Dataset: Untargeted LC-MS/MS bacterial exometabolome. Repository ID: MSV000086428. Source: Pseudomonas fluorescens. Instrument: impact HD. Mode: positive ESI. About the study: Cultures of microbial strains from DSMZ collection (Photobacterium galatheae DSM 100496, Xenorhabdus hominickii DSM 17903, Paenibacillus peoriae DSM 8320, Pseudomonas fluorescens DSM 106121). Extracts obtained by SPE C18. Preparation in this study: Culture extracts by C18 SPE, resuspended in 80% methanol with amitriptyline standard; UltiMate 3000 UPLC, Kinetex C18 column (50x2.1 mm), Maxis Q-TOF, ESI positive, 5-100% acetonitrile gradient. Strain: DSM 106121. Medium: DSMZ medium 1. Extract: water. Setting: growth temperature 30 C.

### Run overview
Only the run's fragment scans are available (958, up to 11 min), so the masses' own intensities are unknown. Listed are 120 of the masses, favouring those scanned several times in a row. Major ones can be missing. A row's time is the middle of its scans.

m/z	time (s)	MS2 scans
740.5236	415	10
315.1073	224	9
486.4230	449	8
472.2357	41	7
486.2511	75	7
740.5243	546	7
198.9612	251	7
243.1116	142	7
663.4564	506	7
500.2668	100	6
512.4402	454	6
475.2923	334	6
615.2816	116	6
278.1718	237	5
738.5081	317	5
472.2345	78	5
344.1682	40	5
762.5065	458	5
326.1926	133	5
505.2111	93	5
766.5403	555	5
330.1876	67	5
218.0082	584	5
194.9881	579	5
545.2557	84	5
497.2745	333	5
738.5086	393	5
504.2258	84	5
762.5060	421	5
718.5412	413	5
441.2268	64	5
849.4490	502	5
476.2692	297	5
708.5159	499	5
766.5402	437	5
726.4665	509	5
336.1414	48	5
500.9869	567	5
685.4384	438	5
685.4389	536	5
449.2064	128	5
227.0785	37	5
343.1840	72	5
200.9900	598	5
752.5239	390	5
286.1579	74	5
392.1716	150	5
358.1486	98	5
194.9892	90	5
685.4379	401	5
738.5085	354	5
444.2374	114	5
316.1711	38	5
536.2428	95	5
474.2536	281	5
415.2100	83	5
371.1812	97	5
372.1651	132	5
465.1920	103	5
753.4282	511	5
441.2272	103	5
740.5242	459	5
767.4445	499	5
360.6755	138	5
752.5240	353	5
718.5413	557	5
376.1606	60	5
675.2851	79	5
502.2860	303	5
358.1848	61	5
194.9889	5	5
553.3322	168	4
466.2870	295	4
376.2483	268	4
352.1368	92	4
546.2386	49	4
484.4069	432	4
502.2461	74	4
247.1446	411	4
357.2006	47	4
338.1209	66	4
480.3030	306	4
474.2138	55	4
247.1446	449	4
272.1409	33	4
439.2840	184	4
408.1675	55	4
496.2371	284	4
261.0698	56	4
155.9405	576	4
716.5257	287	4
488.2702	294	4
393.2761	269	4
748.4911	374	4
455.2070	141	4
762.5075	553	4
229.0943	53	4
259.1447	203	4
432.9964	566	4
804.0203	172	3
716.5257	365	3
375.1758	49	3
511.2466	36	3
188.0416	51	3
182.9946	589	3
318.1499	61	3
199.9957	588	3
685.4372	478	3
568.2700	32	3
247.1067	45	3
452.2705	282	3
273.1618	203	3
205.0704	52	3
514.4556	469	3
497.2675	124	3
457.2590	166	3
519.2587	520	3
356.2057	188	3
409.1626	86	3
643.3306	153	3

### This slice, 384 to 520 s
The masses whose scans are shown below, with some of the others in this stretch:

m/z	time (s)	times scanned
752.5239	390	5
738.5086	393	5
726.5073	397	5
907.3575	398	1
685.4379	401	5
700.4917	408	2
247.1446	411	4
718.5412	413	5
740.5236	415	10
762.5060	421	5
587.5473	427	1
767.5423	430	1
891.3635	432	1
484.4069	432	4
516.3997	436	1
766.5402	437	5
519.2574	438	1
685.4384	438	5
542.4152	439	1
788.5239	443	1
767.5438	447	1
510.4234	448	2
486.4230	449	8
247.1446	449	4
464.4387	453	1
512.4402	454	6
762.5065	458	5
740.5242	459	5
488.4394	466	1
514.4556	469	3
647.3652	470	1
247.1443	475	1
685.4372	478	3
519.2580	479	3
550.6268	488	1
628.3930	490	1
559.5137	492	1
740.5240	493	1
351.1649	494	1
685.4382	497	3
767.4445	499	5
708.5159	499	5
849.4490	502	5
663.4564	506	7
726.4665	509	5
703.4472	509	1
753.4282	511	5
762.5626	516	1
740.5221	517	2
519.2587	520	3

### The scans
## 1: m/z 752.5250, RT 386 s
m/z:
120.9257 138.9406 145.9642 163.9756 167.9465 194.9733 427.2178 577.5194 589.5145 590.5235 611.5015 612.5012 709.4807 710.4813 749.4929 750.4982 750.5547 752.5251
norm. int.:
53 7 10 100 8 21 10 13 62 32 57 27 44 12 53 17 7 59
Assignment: Best ion formula, uncertain: C40H76NNaO8P+.
Fragment ions: m/z 145.9642 C3HNO4P+; m/z 163.9756 C3H3NO5P+; m/z 167.9465 C3NNaO4P+; m/z 709.4807 C38H71NaO8P+ (C2H5N lost); m/z 752.5251 C40H76NNaO8P+ precursor

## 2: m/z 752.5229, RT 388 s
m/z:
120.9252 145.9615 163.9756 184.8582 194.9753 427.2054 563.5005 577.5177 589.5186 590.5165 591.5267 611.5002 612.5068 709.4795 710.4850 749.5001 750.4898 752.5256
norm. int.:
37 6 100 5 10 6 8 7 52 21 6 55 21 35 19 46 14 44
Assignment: Best ion formula, uncertain: C40H76NNaO8P+.
Fragment ions: m/z 145.9615 CH2NNaO4P+; m/z 163.9756 C3H3NO5P+; m/z 611.5002 C38H68NaO4+; m/z 709.4795 C38H71NaO8P+ (C2H5N lost); m/z 752.5256 C40H76NNaO8P+ precursor

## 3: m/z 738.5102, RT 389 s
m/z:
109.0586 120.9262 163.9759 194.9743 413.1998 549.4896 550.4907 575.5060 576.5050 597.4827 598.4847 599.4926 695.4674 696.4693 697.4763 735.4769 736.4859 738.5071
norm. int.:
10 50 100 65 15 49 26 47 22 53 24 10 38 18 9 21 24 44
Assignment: Best ion formula, uncertain: C41H73NO8P+.

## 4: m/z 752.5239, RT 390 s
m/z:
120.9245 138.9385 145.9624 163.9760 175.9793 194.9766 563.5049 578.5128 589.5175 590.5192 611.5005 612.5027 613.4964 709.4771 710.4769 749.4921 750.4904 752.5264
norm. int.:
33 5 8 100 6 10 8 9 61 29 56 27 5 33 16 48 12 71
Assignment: Best ion formula, uncertain: C40H76NNaO8P+. Estimated probability 0.61.
Fragment ions: m/z 611.5005 C38H68NaO4+; m/z 709.4771 C38H71NaO8P+ (C2H5N lost); m/z 710.4769 C37H70NNaO8P+ (C3H6 lost); m/z 752.5264 C40H76NNaO8P+ precursor

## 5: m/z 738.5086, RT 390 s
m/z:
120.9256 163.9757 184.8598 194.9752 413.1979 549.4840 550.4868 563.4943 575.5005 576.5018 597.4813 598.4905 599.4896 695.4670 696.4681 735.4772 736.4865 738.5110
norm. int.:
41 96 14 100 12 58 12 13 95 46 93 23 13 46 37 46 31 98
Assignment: Best ion formula, uncertain: C41H73NO8P+. Estimated probability 0.57.
Fragment ions: m/z 163.9757 C3H3NO5P+; m/z 575.5005 C37H67O4+; m/z 695.4670 C39H68O8P+ (C2H5N lost); m/z 738.5110 C41H73NO8P+ precursor

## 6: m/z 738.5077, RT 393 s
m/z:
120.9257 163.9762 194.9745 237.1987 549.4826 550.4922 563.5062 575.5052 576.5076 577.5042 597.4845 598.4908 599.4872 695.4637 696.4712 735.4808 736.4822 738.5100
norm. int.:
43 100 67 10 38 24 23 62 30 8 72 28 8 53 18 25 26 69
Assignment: Best ion formula, uncertain: C41H73NO8P+.

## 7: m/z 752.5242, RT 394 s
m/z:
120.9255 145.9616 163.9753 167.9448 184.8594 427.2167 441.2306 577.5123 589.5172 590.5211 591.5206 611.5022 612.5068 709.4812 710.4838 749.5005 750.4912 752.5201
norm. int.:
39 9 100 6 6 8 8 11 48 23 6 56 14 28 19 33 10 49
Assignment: Best ion formula, uncertain: C40H76NNaO8P+.
Fragment ions: m/z 145.9616 CH2NNaO4P+; m/z 163.9753 C3H3NO5P+; m/z 167.9448 C3NNaO4P+; m/z 709.4812 C38H71NaO8P+ (C2H5N lost); m/z 752.5201 C40H76NNaO8P+ precursor

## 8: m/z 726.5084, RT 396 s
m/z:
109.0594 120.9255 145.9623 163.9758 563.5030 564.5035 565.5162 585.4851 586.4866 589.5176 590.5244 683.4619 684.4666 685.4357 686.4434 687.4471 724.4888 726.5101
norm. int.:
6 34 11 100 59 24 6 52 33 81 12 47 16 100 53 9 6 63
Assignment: Best ion formula, uncertain: C38H74NNaO8P+. Estimated probability 0.51.
Fragment ions: m/z 145.9623 CH2NNaO4P+; m/z 585.4851 C36H66NaO4+; m/z 586.4866 C37H64NO4+; m/z 589.5176 C36H70NaO4+; m/z 683.4619 C36H69NaO8P+ (C2H5N lost); m/z 726.5101 C38H74NNaO8P+ precursor

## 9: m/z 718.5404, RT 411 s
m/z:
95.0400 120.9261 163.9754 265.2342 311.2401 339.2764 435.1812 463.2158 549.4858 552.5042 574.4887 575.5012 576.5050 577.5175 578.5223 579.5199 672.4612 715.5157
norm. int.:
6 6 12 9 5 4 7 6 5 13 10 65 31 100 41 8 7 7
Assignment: [M+H]+ of PE 34:1, C39H76NO8P (rule-based lipid annotation).
Fragment ions: m/z 163.9754 C3H3NO5P+; m/z 549.4858 C35H65O4+; m/z 575.5012 C37H67O4+; m/z 577.5175 C37H69O4+

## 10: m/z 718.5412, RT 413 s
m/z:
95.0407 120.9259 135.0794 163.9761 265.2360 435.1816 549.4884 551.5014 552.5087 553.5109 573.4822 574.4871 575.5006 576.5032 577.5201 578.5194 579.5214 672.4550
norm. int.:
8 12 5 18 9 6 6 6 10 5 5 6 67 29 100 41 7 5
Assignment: Lipid: PE 34:1 (C39H76NO8P, [M+H]+).
Fragment ions: m/z 135.0794 C9H11O+; m/z 549.4884 C35H65O4+; m/z 551.5014 C35H67O4+; m/z 575.5006 C37H67O4+; m/z 577.5201 C37H69O4+

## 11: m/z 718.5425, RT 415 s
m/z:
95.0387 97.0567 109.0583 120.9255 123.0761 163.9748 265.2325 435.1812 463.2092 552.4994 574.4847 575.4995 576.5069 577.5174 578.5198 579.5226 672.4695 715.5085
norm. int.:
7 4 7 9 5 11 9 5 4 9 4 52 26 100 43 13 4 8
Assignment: Lipid: PE 34:1 (C39H76NO8P, [M+H]+).
Fragment ions: m/z 163.9748 C3H3NO5P+; m/z 552.4994 C34H66NO4+; m/z 574.4847 C36H64NO4+; m/z 576.5069 C33H71NO4P+; m/z 577.5174 C37H69O4+

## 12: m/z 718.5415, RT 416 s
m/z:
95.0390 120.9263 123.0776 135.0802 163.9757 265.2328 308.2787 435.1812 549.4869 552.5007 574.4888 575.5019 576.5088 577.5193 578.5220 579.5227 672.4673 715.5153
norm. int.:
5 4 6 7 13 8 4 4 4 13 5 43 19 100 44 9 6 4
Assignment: PE 34:1, C39H76NO8P, [M+H]+; phosphatidylethanolamine by its class-specific fragments.
Fragment ions: m/z 135.0802 C9H11O+; m/z 163.9757 C3H3NO5P+; m/z 552.5007 C34H66NO4+; m/z 575.5019 C37H67O4+; m/z 576.5088 C33H71NO4P+; m/z 577.5193 C37H69O4+

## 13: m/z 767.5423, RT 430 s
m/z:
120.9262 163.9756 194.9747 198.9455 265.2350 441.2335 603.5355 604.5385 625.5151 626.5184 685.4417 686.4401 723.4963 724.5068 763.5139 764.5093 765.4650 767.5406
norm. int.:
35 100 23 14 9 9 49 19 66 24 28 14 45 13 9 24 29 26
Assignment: Best ion formula, uncertain: C41H78NNaO8P+. The selected precursor is its M+1 isotope peak. Estimated probability 0.80.

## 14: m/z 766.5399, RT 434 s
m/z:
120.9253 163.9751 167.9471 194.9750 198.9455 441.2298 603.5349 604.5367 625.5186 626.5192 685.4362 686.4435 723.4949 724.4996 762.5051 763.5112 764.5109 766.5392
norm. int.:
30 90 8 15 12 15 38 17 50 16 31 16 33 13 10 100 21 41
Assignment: C41H78NNaO8P+; most likely C41H78NO8P as [M+Na]+. No structure assigned.

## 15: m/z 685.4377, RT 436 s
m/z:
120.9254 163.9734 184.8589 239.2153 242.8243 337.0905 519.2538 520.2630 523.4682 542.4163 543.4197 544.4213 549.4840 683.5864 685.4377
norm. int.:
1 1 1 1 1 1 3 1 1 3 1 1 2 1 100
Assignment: Best ion formula, uncertain: C42H63NaO4P+. This ion alone may not settle the call.

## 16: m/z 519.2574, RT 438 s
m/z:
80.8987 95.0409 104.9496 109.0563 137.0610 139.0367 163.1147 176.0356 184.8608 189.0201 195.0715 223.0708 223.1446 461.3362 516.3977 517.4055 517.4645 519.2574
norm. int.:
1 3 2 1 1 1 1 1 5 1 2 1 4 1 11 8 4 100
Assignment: Best ion formula, uncertain: C27H34F3N4O3+. This scan alone may not settle the call.

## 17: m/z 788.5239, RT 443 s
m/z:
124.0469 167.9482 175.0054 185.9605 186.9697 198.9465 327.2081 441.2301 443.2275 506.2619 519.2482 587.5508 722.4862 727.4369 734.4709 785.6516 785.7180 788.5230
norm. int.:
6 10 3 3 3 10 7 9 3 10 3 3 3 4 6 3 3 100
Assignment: Best ion formula, uncertain: C43H76NNaO8P+.

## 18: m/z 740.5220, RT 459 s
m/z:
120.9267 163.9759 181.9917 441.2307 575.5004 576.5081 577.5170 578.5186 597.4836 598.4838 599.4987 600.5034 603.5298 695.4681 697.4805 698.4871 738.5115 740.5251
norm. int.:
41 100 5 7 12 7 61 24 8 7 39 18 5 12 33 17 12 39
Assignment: Best ion formula, uncertain: C39H76NNaO8P+. Estimated probability 0.80.
Fragment ions: m/z 599.4987 C37H68NaO4+; m/z 603.5298 C37H72NaO4+; m/z 695.4681 C37H69NaO8P+ (C2H7N lost); m/z 697.4805 C37H71NaO8P+ (C2H5N lost); m/z 740.5251 C39H76NNaO8P+ precursor

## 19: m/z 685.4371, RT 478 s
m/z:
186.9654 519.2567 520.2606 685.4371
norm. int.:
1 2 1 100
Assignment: Best ion formula, uncertain: C42H63NaO4P+. This ion alone may not settle the call.

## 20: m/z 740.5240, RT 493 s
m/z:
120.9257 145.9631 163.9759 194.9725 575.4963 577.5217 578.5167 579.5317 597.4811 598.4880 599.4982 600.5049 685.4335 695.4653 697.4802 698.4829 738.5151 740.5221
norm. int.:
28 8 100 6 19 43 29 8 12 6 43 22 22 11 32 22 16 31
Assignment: Best ion formula, uncertain: C39H76NNaO8P+. Estimated probability 0.80.
Fragment ions: m/z 145.9631 C3HNO4P+; m/z 598.4880 C38H64NO4+; m/z 599.4982 C37H68NaO4+; m/z 600.5049 C33H72NNaO4P+; m/z 695.4653 C37H69NaO8P+ (C2H7N lost); m/z 697.4802 C37H71NaO8P+ (C2H5N lost); m/z 740.5221 C39H76NNaO8P+ precursor

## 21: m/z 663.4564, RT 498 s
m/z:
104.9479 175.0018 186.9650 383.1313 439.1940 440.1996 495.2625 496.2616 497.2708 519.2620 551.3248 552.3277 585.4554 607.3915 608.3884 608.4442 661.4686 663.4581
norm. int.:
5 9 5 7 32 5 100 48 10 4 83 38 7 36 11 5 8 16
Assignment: Likely Tris(2,4-di-tert-butylphenyl)phosphate, CC(C)(C)c1ccc(OP(=O)(Oc2ccc(C(C)(C)C)cc2C(C)(C)C)Oc2ccc(C(C)(C)C)cc2C(C)(C)C)c(C(C)(C)C)c1 (C42H63O4P, [M+H]+). Estimated probability 0.82.
Fragment ions: m/z 495.2625 C30H40O4P+; m/z 551.3248 C34H48O4P+; m/z 607.3915 C38H56O4P+ (C4H8 lost); m/z 663.4581 C42H64O4P+ precursor
Ranked candidates for C42H63O4P [M+H]+: Tris(2,4-di-tert-butylphenyl)phosphate, CC(C)(C)c1ccc(OP(=O)(Oc2ccc(C(C)(C)C)cc2C(C)(C)C)Oc2ccc(C(C)(C)C)cc2C(C)(C)C)c(C(C)(C)C)c1 0.82; something else 0.18

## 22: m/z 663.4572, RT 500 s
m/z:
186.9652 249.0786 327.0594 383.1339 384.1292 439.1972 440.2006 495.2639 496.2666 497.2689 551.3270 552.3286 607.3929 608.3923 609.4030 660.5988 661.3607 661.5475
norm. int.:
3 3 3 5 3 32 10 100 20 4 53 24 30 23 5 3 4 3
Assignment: Level 2: Tris(2,4-di-tert-butylphenyl)phosphate | C42H63O4P | [M+H]+ | CC(C)(C)c1ccc(OP(=O)(Oc2ccc(C(C)(C)C)cc2C(C)(C)C)Oc2ccc(C(C)(C)C)cc2C(C)(C)C)c(C(C)(C)C)c1.
Fragment ions: m/z 495.2639 C30H40O4P+; m/z 551.3270 C34H48O4P+; m/z 607.3929 C38H56O4P+ (C4H8 lost); m/z 609.4030 C38H58O4P+ (C4H6 lost)

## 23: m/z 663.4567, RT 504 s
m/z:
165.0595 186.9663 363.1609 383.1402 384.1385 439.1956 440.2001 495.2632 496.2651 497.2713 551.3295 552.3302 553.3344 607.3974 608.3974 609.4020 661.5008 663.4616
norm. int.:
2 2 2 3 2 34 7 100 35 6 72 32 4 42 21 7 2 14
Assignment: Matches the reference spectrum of Tris(2,4-di-tert-butylphenyl)phosphate. Formula C42H63O4P, ion [M+H]+, structure CC(C)(C)c1ccc(OP(=O)(Oc2ccc(C(C)(C)C)cc2C(C)(C)C)Oc2ccc(C(C)(C)C)cc2C(C)(C)C)c(C(C)(C)C)c1.
Fragment ions: m/z 383.1402 C22H24O4P+; m/z 495.2632 C30H40O4P+; m/z 551.3295 C34H48O4P+

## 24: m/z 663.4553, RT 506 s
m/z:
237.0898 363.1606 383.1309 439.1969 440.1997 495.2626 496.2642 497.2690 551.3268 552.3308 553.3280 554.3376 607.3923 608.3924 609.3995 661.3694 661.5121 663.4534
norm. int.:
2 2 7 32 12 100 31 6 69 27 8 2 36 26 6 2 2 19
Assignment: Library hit: Tris(2,4-di-tert-butylphenyl)phosphate; C42H63O4P; [M+H]+; CC(C)(C)c1ccc(OP(=O)(Oc2ccc(C(C)(C)C)cc2C(C)(C)C)Oc2ccc(C(C)(C)C)cc2C(C)(C)C)c(C(C)(C)C)c1.
Fragment ions: m/z 495.2626 C30H40O4P+; m/z 551.3268 C34H48O4P+; m/z 607.3923 C38H56O4P+ (C4H8 lost); m/z 663.4534 C42H64O4P+ precursor

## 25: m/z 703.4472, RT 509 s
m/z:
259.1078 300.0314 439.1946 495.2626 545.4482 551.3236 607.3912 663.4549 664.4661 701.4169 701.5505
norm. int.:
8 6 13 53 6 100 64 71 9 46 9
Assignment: Best ion formula, uncertain: C42H65NaO5P+. Estimated probability 0.87.

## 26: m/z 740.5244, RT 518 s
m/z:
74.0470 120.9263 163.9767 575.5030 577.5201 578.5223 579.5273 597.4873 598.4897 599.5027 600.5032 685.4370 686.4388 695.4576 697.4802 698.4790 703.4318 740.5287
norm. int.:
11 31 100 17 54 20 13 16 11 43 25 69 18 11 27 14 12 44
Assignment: Best ion formula, uncertain: C39H76NNaO8P+.

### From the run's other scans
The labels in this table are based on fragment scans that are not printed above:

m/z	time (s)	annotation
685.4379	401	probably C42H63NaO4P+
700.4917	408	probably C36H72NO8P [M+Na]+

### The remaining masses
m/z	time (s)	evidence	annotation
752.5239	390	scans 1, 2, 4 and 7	tentatively C40H76NNaO8P+
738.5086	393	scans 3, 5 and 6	tentatively C41H73NO8P+
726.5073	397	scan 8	tentatively C38H74NNaO8P+
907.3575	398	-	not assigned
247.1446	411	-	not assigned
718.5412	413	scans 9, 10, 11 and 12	PE 34:1, C39H76NO8P [M+H]+
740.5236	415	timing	probably [M+Na]+ of the molecule that gives 718.5412 (PE 34:1)
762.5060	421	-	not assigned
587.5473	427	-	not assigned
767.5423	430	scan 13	perhaps an isotope peak of C41H78NNaO8P+
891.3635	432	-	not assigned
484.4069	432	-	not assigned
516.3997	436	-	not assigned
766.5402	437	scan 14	probably C41H78NO8P [M+Na]+
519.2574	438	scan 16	tentatively C27H34F3N4O3+
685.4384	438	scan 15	tentatively C42H63NaO4P+
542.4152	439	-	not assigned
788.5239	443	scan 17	tentatively C43H76NNaO8P+
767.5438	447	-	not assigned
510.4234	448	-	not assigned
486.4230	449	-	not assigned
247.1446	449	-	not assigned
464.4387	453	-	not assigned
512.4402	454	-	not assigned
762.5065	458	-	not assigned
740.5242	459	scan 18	tentatively C39H76NNaO8P+
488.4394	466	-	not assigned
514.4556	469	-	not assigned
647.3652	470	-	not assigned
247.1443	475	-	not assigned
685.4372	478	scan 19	tentatively C42H63NaO4P+
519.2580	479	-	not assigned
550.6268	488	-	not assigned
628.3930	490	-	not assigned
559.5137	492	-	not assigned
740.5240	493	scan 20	tentatively C39H76NNaO8P+
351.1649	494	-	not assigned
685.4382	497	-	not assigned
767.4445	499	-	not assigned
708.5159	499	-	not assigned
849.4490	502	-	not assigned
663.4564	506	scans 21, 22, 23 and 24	likely Tris(2,4-di-tert-butylphenyl)phosphate, C42H63O4P [M+H]+, usually a lab contaminant
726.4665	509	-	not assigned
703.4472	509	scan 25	tentatively C42H65NaO5P+
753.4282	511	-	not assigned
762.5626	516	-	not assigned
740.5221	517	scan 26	tentatively C39H76NNaO8P+
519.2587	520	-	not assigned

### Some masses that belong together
- At 413 s, 2 masses probably come from one molecule, PE 34:1 (C39H76NO8P): 718.5412 [M+H]+ and 740.5236 [M+Na]+.